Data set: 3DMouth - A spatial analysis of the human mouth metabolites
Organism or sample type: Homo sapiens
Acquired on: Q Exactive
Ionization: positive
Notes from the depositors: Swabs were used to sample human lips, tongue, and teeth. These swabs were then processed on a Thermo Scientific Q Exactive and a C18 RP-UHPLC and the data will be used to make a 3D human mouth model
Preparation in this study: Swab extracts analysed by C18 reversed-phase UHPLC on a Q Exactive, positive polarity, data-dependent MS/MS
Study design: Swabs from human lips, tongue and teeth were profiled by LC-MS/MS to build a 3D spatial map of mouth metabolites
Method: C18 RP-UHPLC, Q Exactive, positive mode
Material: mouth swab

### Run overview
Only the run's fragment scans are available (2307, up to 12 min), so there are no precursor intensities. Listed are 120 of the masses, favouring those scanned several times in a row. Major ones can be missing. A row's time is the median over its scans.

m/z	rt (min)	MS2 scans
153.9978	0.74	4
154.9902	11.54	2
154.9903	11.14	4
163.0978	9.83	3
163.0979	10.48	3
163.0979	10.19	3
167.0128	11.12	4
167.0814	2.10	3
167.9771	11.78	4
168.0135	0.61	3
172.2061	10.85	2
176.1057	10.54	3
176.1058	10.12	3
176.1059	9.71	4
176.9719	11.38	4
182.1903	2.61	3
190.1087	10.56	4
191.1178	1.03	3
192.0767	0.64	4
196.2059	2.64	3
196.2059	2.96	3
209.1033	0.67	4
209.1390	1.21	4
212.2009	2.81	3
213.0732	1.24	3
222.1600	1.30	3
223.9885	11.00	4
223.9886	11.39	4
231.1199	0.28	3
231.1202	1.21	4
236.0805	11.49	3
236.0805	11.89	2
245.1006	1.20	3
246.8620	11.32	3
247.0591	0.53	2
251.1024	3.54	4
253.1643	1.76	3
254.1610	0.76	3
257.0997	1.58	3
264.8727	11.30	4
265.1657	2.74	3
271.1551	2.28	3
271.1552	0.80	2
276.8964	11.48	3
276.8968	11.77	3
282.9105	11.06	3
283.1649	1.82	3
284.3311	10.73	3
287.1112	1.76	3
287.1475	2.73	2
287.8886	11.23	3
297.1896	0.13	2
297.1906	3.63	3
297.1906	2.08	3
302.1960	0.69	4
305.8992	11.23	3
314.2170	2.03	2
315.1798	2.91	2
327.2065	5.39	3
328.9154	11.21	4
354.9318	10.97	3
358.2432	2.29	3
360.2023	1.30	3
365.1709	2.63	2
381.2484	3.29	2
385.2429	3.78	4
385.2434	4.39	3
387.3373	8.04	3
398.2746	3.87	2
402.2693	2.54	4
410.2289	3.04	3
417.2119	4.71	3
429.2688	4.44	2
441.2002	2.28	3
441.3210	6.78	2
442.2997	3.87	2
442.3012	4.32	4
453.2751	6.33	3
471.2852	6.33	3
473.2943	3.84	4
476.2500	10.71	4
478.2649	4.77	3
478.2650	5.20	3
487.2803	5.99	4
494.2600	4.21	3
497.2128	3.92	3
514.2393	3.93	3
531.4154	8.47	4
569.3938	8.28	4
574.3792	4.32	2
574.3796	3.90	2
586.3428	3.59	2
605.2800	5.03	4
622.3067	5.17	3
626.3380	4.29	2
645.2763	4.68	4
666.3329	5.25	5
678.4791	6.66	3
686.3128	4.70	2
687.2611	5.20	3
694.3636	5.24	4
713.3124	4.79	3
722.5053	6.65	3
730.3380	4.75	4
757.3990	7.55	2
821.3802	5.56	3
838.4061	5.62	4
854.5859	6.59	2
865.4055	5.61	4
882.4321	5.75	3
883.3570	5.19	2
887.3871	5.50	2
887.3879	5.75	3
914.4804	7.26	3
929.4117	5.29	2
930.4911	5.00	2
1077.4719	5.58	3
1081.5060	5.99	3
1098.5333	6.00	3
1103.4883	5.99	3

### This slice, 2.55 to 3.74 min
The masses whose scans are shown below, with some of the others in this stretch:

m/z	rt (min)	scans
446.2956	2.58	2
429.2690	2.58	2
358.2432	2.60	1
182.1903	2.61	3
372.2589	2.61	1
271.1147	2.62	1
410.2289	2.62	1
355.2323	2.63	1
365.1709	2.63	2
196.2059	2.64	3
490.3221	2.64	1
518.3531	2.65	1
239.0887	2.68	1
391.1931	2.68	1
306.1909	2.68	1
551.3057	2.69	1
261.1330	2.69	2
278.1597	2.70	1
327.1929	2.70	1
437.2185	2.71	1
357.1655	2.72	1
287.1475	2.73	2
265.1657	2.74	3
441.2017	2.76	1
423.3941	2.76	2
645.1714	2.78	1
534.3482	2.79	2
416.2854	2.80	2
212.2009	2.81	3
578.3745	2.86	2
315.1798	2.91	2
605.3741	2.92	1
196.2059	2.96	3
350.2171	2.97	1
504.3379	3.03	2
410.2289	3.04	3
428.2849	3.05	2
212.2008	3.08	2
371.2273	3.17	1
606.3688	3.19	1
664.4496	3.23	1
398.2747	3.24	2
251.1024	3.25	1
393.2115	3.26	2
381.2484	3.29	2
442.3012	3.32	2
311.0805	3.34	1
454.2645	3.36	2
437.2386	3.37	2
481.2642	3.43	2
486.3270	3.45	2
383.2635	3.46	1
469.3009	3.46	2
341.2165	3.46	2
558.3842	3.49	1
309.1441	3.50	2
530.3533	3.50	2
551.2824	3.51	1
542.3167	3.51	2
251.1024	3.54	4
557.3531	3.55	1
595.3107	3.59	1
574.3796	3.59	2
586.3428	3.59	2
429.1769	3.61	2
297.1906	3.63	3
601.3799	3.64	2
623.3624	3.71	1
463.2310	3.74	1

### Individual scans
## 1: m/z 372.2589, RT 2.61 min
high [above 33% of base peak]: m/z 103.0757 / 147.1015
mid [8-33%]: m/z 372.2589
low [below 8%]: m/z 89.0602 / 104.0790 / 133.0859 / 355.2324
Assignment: [M+NH4]+ of C16H34O8, probably COCCOCCOCCOCCOCCOCCOCCOC.
Peak formulas, by exact mass:
- 372.2589 precursor
- 355.2324 C16H35O8+
- 147.1015 C7H15O3+
- 103.0757 C5H11O2+
- 89.0602 C4H9O2+
Candidates for C16H34O8 [M+NH4]+, with the chance of each:
- COCCOCCOCCOCCOCCOCCOCCOC 0.80
- something else 0.20

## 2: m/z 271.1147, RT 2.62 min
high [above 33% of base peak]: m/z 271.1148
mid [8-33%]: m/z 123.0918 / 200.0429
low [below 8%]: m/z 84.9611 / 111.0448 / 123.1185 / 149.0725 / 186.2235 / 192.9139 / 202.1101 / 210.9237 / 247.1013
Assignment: The ion is C11H20NaO6+. This ion alone may not settle the call.

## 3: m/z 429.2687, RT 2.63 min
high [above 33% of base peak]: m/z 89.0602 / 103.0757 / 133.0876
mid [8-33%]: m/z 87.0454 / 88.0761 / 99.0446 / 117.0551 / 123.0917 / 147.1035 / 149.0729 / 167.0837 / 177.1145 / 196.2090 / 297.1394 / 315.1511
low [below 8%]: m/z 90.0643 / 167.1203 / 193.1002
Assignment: Tentatively nonaethylene glycol monomethyl ether, COCCOCCOCCOCCOCCOCCOCCOCCOCCO or a related isomer (C19H40O10, [M+H]+).
Peak formulas, by exact mass:
- 193.1002 C15H13+
- 117.0551 C5H9O3+
- 103.0757 C5H11O2+
- 99.0446 C5H7O2+
- 89.0602 C4H9O2+
- 87.0454 C4H7O2+
Candidates for C19H40O10 [M+H]+, with the chance of each:
- nonaethylene glycol monomethyl ether, COCCOCCOCCOCCOCCOCCOCCOCCOCCO 0.34
- something else 0.66

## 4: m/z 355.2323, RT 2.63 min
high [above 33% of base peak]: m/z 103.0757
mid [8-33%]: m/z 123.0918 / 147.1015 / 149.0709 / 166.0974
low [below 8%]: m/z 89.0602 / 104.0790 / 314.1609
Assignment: Comes out with scan 1, and the two masses fit one molecule, C16H34O8, as [M+NH4]+ there and [M+H]+ here. Tentatively COCCOCCOCCOCCOCCOCCOCCOC (C16H34O8, [M+H]+).
Peak formulas, by exact mass:
- 147.1015 C7H15O3+
- 103.0757 C5H11O2+
- 89.0602 C4H9O2+
Candidates for C16H34O8 [M+H]+, with the chance of each:
- COCCOCCOCCOCCOCCOCCOCCOC 0.67
- something else 0.33

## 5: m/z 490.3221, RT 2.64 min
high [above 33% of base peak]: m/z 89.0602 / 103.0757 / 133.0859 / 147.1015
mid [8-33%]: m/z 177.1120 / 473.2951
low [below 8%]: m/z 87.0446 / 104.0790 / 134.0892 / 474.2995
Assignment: [M+NH4]+ of C21H44O11, probably COCCOCCOCCOCCOCCOCCOCCOCCOCCOCCO.
Peak formulas, by exact mass:
- 473.2951 C21H45O11+
- 177.1120 C8H17O4+
- 147.1015 C7H15O3+
- 103.0757 C5H11O2+
- 89.0602 C4H9O2+
- 87.0446 C4H7O2+
Candidates for C21H44O11 [M+NH4]+, with the chance of each:
- COCCOCCOCCOCCOCCOCCOCCOCCOCCOCCO 0.75
- something else 0.25

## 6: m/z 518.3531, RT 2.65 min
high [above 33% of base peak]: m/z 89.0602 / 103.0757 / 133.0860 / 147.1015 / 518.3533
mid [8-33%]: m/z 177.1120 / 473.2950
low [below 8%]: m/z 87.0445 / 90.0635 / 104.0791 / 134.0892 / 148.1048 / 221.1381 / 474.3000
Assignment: Mass differences fit C2H7N to 473.2950. Low-mass fragments fit 89.0602 C4H9O2+, 87.0445 C4H7O2+. Commonly read as 89.0602 (polyethylene glycol unit), though other structures fit.

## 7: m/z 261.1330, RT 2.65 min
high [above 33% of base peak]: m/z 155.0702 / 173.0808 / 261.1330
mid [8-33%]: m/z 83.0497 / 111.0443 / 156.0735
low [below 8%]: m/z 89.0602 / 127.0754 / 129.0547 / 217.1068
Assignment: Probably not a sample metabolite as such: magnesium adduct ion, MgC12H19N3O2+.

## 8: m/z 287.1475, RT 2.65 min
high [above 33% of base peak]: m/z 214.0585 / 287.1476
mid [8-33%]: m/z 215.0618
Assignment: Ion formula probably C13H20N4NaO2+. This ion alone may not settle the call.
Peak formulas, by exact mass:
- 287.1476 precursor
- 214.0585 C9H9N3NaO2+

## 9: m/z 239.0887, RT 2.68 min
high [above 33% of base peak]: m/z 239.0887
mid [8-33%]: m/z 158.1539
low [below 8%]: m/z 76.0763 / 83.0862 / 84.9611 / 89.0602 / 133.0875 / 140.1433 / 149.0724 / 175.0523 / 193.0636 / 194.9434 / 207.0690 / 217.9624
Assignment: The ion is C10H16NaO5+. This ion alone may not settle the call.

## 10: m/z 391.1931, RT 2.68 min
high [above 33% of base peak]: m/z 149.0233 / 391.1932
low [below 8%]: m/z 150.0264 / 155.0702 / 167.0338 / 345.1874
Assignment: C16H32NaO9+; most likely C16H32O9 as [M+Na]+. No structure assigned. This ion alone may not settle the call.
Peak formulas, by exact mass:
- 391.1932 precursor
- 345.1874 C15H30NaO7+
- 167.0338 C8H7O4+
- 149.0233 C8H5O3+

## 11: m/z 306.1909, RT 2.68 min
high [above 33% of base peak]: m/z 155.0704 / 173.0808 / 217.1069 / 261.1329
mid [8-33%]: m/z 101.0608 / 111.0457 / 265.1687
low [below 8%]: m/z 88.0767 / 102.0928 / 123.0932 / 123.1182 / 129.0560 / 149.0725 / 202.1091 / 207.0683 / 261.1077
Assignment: Ranked ion formulas (unconfirmed): C14H28NO6+ 0.72. If C14H28NO6+: peaks explained: 261.1329 C12H21O6+, 217.1069 C10H17O5+, 202.1091 C9H16NO4+, 129.0560 C6H9O3+, 123.1182 C9H15+, 111.0457 C6H7O2+, 101.0608 C5H9O2+. Mass differences fit C2H7N to 261.1329.

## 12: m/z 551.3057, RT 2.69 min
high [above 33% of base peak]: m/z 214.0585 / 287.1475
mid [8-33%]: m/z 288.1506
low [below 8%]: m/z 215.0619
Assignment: C26H40N8NaO4+; most likely C13H20N4O2 as [2M+Na]+. No structure assigned. Likely class: Benzene and substituted derivatives. This ion alone may not settle the call.

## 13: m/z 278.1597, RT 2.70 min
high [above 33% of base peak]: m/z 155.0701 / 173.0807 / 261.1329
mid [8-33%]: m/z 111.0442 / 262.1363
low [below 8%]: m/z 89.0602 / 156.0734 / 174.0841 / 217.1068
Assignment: Tentatively 1,4,7,10-tetraoxacyclohexadecane-11,16-dione, O=C1CCCCC(=O)OCCOCCOCCO1 (C12H20O6, [M+NH4]+).
Peak formulas, by exact mass:
- 261.1329 C12H21O6+
- 217.1068 C10H17O5+
- 111.0442 C6H7O2+
- 89.0602 C4H9O2+
Candidates for C12H20O6 [M+NH4]+, with the chance of each:
- 1,4,7,10-tetraoxacyclohexadecane-11,16-dione, O=C1CCCCC(=O)OCCOCCOCCO1 0.61
- something else 0.39

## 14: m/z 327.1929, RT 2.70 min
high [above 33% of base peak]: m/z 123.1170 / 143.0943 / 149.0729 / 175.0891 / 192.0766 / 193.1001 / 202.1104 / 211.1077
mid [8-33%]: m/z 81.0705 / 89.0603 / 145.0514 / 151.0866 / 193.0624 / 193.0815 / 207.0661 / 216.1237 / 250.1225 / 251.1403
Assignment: Low-mass fragments fit 89.0603 C4H9O2+, 81.0705 C6H9+. Commonly read as 89.0603 (polyethylene glycol unit), though other structures fit.

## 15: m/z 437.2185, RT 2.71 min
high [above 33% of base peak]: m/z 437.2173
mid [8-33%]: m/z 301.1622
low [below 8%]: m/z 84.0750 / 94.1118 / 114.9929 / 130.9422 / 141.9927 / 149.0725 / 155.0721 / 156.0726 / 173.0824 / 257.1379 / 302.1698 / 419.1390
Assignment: Ion formula probably C22H30N4NaO4+. A better scan would help confirm this.
Peak formulas, by exact mass:
- 437.2173 precursor
- 301.1622 C14H22N4NaO2+
- 149.0725 C8H9N2O+

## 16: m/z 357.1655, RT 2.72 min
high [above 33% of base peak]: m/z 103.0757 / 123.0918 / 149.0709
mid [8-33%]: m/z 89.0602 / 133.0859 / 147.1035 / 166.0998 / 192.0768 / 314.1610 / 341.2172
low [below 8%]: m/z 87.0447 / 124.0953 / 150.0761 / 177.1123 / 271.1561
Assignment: Ion formula probably C17H21N6O3+.
Peak formulas, by exact mass:
- 314.1610 C16H20N5O2+
- 271.1561 C15H19N4O+
- 192.0768 C9H10N3O2+
- 149.0709 C8H9N2O+
- 123.0918 C7H11N2+
- 103.0757 C5H11O2+
- 87.0447 C4H7O2+

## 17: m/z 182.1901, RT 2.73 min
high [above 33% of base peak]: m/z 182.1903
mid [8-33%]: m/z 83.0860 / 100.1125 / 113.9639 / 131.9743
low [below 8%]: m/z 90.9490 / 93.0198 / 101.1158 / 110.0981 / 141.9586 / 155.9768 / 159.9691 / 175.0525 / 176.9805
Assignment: The ion is C12H24N+.

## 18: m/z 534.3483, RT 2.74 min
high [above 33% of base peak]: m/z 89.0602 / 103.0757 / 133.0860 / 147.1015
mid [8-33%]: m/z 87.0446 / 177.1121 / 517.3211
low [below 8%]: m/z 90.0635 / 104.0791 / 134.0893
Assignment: [M+NH4]+ of C23H48O12, probably COCCOCCOCCOCCOCCOCCOCCOCCOCCOCCOCCO. Likely class: Organooxygen compounds.
Peak formulas, by exact mass:
- 517.3211 C23H49O12+
- 177.1121 C8H17O4+
- 147.1015 C7H15O3+
- 103.0757 C5H11O2+
- 89.0602 C4H9O2+
- 87.0446 C4H7O2+
Candidates for C23H48O12 [M+NH4]+, with the chance of each:
- COCCOCCOCCOCCOCCOCCOCCOCCOCCOCCOCCO 0.77
- something else 0.23

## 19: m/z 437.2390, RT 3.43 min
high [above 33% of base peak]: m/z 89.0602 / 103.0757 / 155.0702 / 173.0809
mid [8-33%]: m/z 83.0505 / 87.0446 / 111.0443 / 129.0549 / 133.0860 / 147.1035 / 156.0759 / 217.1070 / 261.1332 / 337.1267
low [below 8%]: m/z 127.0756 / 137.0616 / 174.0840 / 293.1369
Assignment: C20H37O10+; most likely C20H36O10 as [M+H]+. No structure assigned.
Peak formulas, by exact mass:
- 261.1332 C12H21O6+
- 217.1070 C10H17O5+
- 129.0549 C6H9O3+
- 127.0756 C7H11O2+
- 111.0443 C6H7O2+
- 103.0757 C5H11O2+
- 89.0602 C4H9O2+
- 87.0446 C4H7O2+
- 83.0505 C5H7O+
Candidates, with the chance of each:
- O=C1CCCCC(=O)OCCOCCOCCOCCOCCOCCOCCO1 as [M+H]+ (in silico) 0.07
- O=C(O)CCCCC(=O)OCCOCCOCCOCCOCCOCCOCCO as [M+H-H2O]+ 0.07
- something else 0.86

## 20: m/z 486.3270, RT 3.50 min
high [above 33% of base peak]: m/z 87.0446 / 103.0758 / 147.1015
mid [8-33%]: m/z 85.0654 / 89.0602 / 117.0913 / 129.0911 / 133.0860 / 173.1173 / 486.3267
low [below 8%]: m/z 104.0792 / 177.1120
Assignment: Tentatively C=CCOCCOCCOCCOCCOCCOCCOCCOCCOCCOC (C22H44O10, [M+NH4]+). Likely class: Organooxygen compounds.
Peak formulas, by exact mass:
- 486.3267 precursor
- 177.1120 C8H17O4+
- 173.1173 C9H17O3+
- 147.1015 C7H15O3+
- 129.0911 C7H13O2+
- 117.0913 C6H13O2+
- 103.0758 C5H11O2+
- 89.0602 C4H9O2+
- 87.0446 C4H7O2+
- 85.0654 C5H9O+
Candidates for C22H44O10 [M+NH4]+, with the chance of each:
- C=CCOCCOCCOCCOCCOCCOCCOCCOCCOCCOC 0.61
- something else 0.39

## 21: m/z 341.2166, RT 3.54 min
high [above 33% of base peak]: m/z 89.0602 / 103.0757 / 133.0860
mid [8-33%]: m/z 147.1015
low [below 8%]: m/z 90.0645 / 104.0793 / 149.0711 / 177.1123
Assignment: Tentatively COCCOCCOCCOCCOCCOCCOCCO or a related isomer (C15H32O8, [M+H]+).
Peak formulas, by exact mass:
- 177.1123 C8H17O4+
- 147.1015 C7H15O3+
- 103.0757 C5H11O2+
- 89.0602 C4H9O2+
Candidates for C15H32O8 [M+H]+, with the chance of each:
- COCCOCCOCCOCCOCCOCCOCCO 0.50
- something else 0.50

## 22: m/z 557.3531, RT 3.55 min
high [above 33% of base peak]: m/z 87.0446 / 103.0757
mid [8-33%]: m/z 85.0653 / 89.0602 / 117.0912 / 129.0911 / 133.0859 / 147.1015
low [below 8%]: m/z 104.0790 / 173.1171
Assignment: Tentatively C=CCOCCOCCOCCOCCOCCOCCOCCOCCOCCOCCOCCOC (C26H52O12, [M+H]+).
Peak formulas, by exact mass:
- 173.1171 C9H17O3+
- 147.1015 C7H15O3+
- 129.0911 C7H13O2+
- 117.0912 C6H13O2+
- 103.0757 C5H11O2+
- 89.0602 C4H9O2+
- 87.0446 C4H7O2+
- 85.0653 C5H9O+
Candidates for C26H52O12 [M+H]+, with the chance of each:
- C=CCOCCOCCOCCOCCOCCOCCOCCOCCOCCOCCOCCOC 0.61
- COCCOCCOCCOCCOCCOCCOCCOCCOCCOCCOC1CCCCO1 0.06
- C=COCCCOCCOCCOCCOCCOCCOCCOCCOCCOCCOCCOC 0.03
- something else 0.30

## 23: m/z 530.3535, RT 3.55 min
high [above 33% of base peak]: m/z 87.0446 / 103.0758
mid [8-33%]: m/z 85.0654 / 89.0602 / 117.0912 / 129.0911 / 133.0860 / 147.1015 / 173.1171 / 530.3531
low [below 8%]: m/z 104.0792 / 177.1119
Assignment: Tentatively C=CCOCCOCCOCCOCCOCCOCCOCCOCCOCCOCCOC (C24H48O11, [M+NH4]+). Likely class: Organooxygen compounds.
Peak formulas, by exact mass:
- 530.3531 precursor
- 177.1119 C8H17O4+
- 173.1171 C9H17O3+
- 147.1015 C7H15O3+
- 129.0911 C7H13O2+
- 117.0912 C6H13O2+
- 103.0758 C5H11O2+
- 89.0602 C4H9O2+
- 87.0446 C4H7O2+
- 85.0654 C5H9O+
Candidates for C24H48O11 [M+NH4]+, with the chance of each:
- C=CCOCCOCCOCCOCCOCCOCCOCCOCCOCCOCCOC 0.53
- C=COCCCOCCOCCOCCOCCOCCOCCOCCOCCOCCOC 0.03
- something else 0.44

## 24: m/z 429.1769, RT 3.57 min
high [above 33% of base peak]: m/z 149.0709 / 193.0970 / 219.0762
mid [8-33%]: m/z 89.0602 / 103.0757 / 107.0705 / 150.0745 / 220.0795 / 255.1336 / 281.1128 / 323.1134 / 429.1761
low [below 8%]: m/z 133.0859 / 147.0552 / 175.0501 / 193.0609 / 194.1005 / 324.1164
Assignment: Ion formula probably C21H25N4O6+.
Peak formulas, by exact mass:
- 429.1761 precursor
- 323.1134 C17H15N4O3+
- 281.1128 C13H17N2O5+
- 255.1336 C12H19N2O4+
- 219.0762 C11H11N2O3+
- 193.0970 C10H13N2O2+
- 193.0609 C9H9N2O3+
- 175.0501 C9H7N2O2+
- 149.0709 C8H9N2O+
- 147.0552 C8H7N2O+
- 107.0705 C4H11O3+
- 103.0757 C5H11O2+
Candidates for C21H24N4O6 [M+H]+, with the chance of each:
- Cc1ccc(NC(=O)Nc2ccc(C)c(NC(=O)OCCOCCO)c2)cc1N=C=O (in silico) 0.14
- something else 0.86

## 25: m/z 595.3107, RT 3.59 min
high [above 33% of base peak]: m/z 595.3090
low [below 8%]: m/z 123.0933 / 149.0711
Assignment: Comes out with scan 22, and the two masses fit one molecule, C26H52O12, as [M+H]+ there and [M+K]+ here. That would make the ion C26H52KO12+.

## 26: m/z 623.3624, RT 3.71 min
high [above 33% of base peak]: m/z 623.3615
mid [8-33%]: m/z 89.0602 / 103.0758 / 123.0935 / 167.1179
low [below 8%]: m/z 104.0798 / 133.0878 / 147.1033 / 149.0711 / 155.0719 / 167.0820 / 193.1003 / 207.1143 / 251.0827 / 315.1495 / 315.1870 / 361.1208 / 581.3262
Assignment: The ion is C28H56NaO13+. This ion alone may not settle the call.

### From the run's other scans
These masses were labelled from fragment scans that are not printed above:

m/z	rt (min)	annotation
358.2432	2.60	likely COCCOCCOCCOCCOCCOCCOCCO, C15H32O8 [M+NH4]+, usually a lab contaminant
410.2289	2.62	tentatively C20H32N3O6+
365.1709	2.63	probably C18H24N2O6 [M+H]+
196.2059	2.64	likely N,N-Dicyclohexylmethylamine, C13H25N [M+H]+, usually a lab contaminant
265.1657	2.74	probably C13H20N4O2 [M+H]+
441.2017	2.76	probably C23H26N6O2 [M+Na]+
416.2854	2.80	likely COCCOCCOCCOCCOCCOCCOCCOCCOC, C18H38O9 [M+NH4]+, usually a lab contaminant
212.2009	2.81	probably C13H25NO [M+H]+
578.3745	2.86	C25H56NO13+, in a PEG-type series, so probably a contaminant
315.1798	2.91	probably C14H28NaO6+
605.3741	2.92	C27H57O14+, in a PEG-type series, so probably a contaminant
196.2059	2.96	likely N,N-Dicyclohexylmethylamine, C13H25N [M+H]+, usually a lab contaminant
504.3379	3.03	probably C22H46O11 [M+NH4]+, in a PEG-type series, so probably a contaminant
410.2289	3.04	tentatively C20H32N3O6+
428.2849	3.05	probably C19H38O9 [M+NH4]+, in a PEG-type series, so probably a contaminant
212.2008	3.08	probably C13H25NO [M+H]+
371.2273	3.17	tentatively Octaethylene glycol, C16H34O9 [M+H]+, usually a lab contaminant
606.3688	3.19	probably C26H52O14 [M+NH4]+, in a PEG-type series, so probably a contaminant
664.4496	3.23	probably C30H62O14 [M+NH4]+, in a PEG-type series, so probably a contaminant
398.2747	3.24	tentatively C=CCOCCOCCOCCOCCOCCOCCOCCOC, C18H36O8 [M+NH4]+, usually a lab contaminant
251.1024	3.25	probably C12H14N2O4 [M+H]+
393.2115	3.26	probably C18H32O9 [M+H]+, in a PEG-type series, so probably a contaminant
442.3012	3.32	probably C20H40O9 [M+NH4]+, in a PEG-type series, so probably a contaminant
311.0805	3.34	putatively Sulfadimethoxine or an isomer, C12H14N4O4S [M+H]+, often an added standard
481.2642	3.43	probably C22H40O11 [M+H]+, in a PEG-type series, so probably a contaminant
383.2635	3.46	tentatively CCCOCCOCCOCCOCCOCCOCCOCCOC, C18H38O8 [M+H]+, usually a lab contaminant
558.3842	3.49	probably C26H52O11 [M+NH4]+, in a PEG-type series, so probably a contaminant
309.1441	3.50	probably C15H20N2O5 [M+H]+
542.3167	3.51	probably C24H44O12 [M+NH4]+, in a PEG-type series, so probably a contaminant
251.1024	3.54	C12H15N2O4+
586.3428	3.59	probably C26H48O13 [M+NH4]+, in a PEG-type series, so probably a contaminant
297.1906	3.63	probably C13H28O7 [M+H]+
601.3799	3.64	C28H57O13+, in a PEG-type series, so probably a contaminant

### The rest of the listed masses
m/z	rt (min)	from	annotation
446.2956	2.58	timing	probably [M+NH4]+ of the molecule that gives 429.2690 (tentatively nonaethylene glycol monomethyl ether or an isomer), usually a lab contaminant
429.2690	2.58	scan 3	tentatively nonaethylene glycol monomethyl ether or an isomer, C19H40O10 [M+H]+, usually a lab contaminant
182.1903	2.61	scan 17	probably C12H24N+
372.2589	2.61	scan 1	likely COCCOCCOCCOCCOCCOCCOCCOC, C16H34O8 [M+NH4]+, usually a lab contaminant
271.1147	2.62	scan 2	probably C11H20NaO6+
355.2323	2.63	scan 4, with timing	probably [M+H]+ of the molecule that gives 372.2589 (likely COCCOCCOCCOCCOCCOCCOCCOC), usually a lab contaminant
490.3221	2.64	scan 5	likely COCCOCCOCCOCCOCCOCCOCCOCCOCCOCCO, C21H44O11 [M+NH4]+, usually a lab contaminant
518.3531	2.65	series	probably a PEG-type polymer or detergent, in a series with steps of C2H4O
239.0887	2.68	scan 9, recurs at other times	probably C10H16NaO5+ (perhaps background, or a peak's tail)
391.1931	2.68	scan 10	probably C16H32O9 [M+Na]+
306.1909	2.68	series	probably a PEG-type polymer or detergent, in a series with steps of C2H4O
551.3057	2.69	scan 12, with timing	probably [2M+Na]+ of the molecule that gives 265.1657 (C13H20N4O2)
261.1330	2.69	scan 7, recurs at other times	probably a magnesium adduct ion (perhaps background, or a peak's tail)
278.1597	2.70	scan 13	tentatively 1,4,7,10-tetraoxacyclohexadecane-11,16-dione, C12H20O6 [M+NH4]+, usually a lab contaminant
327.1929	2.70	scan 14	unlabelled
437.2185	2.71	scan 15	tentatively C22H30N4NaO4+
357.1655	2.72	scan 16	tentatively C17H21N6O3+
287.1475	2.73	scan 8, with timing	probably [M+Na]+ of the molecule that gives 265.1657 (C13H20N4O2)
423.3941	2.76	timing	probably [2M+H]+ of the molecule that gives 212.2009 (C13H25NO)
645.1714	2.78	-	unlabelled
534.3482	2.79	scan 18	likely COCCOCCOCCOCCOCCOCCOCCOCCOCCOCCOCCO, C23H48O12 [M+NH4]+, usually a lab contaminant
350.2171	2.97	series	probably a PEG-type polymer or detergent, in a series with steps of C2H4O
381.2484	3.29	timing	probably [M+H]+ of the molecule that gives 398.2747 (tentatively C=CCOCCOCCOCCOCCOCCOCCOCCOC), usually a lab contaminant
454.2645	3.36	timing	probably [M+NH4]+ of the molecule that gives 437.2386 (C20H36O10), in a PEG-type series, so probably a contaminant
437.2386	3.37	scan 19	probably C20H36O10 [M+H]+, in a PEG-type series, so probably a contaminant
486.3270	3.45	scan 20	tentatively C=CCOCCOCCOCCOCCOCCOCCOCCOCCOCCOC, C22H44O10 [M+NH4]+, usually a lab contaminant
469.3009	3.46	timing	probably [M+H]+ of the molecule that gives 486.3270 (tentatively C=CCOCCOCCOCCOCCOCCOCCOCCOCCOCCOC), usually a lab contaminant
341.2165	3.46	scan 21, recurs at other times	tentatively COCCOCCOCCOCCOCCOCCOCCO or an isomer, C15H32O8 [M+H]+, usually a lab contaminant (perhaps background, or a peak's tail)
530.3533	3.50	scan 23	tentatively C=CCOCCOCCOCCOCCOCCOCCOCCOCCOCCOCCOC, C24H48O11 [M+NH4]+, usually a lab contaminant
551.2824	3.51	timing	probably [M+K]+ of the molecule that gives 530.3533 (tentatively C=CCOCCOCCOCCOCCOCCOCCOCCOCCOCCOCCOC), usually a lab contaminant
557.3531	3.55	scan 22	tentatively C=CCOCCOCCOCCOCCOCCOCCOCCOCCOCCOCCOCCOC, C26H52O12 [M+H]+, usually a lab contaminant
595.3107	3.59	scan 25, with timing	probably [M+K]+ of the molecule that gives 557.3531 (tentatively C=CCOCCOCCOCCOCCOCCOCCOCCOCCOCCOCCOCCOC), usually a lab contaminant
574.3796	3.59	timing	probably [M+NH4]+ of the molecule that gives 557.3531 (tentatively C=CCOCCOCCOCCOCCOCCOCCOCCOCCOCCOCCOCCOC), usually a lab contaminant
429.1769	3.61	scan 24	tentatively C21H25N4O6+
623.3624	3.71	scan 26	probably C28H56NaO13+
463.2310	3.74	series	probably a PEG-type polymer or detergent, in a series with steps of C2H4O

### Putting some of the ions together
- At 2.58 min, 2 masses probably come from one molecule, tentatively nonaethylene glycol monomethyl ether or an isomer (C19H40O10), usually a lab contaminant: 429.2690 [M+H]+ and 446.2956 [M+NH4]+.
- At 2.61 min, 2 masses probably come from one molecule, likely COCCOCCOCCOCCOCCOCCOCCOC (C16H34O8), usually a lab contaminant: 372.2589 [M+NH4]+ and 355.2323 [M+H]+.
- At 2.74 min, 3 masses probably come from one molecule, C13H20N4O2: 265.1657 [M+H]+, 287.1475 [M+Na]+ and 551.3057 [2M+Na]+.
- At 2.81 min, 2 masses probably come from one molecule, C13H25NO: 212.2009 [M+H]+ and 423.3941 [2M+H]+.
- At 3.24 min, 2 masses probably come from one molecule, tentatively C=CCOCCOCCOCCOCCOCCOCCOCCOC (C18H36O8), usually a lab contaminant: 398.2747 [M+NH4]+ and 381.2484 [M+H]+.
- At 3.37 min, 2 masses probably come from one molecule, C20H36O10, in a PEG-type series, so probably a contaminant: 437.2386 [M+H]+ and 454.2645 [M+NH4]+.
- At 3.45 min, 2 masses probably come from one molecule, tentatively C=CCOCCOCCOCCOCCOCCOCCOCCOCCOCCOC (C22H44O10), usually a lab contaminant: 486.3270 [M+NH4]+ and 469.3009 [M+H]+.
- At 3.50 min, 2 masses probably come from one molecule, tentatively C=CCOCCOCCOCCOCCOCCOCCOCCOCCOCCOCCOC (C24H48O11), usually a lab contaminant: 530.3533 [M+NH4]+ and 551.2824 [M+K]+.
- At 3.55 min, 3 masses probably come from one molecule, tentatively C=CCOCCOCCOCCOCCOCCOCCOCCOCCOCCOCCOCCOC (C26H52O12), usually a lab contaminant: 557.3531 [M+H]+, 574.3796 [M+NH4]+ and 595.3107 [M+K]+.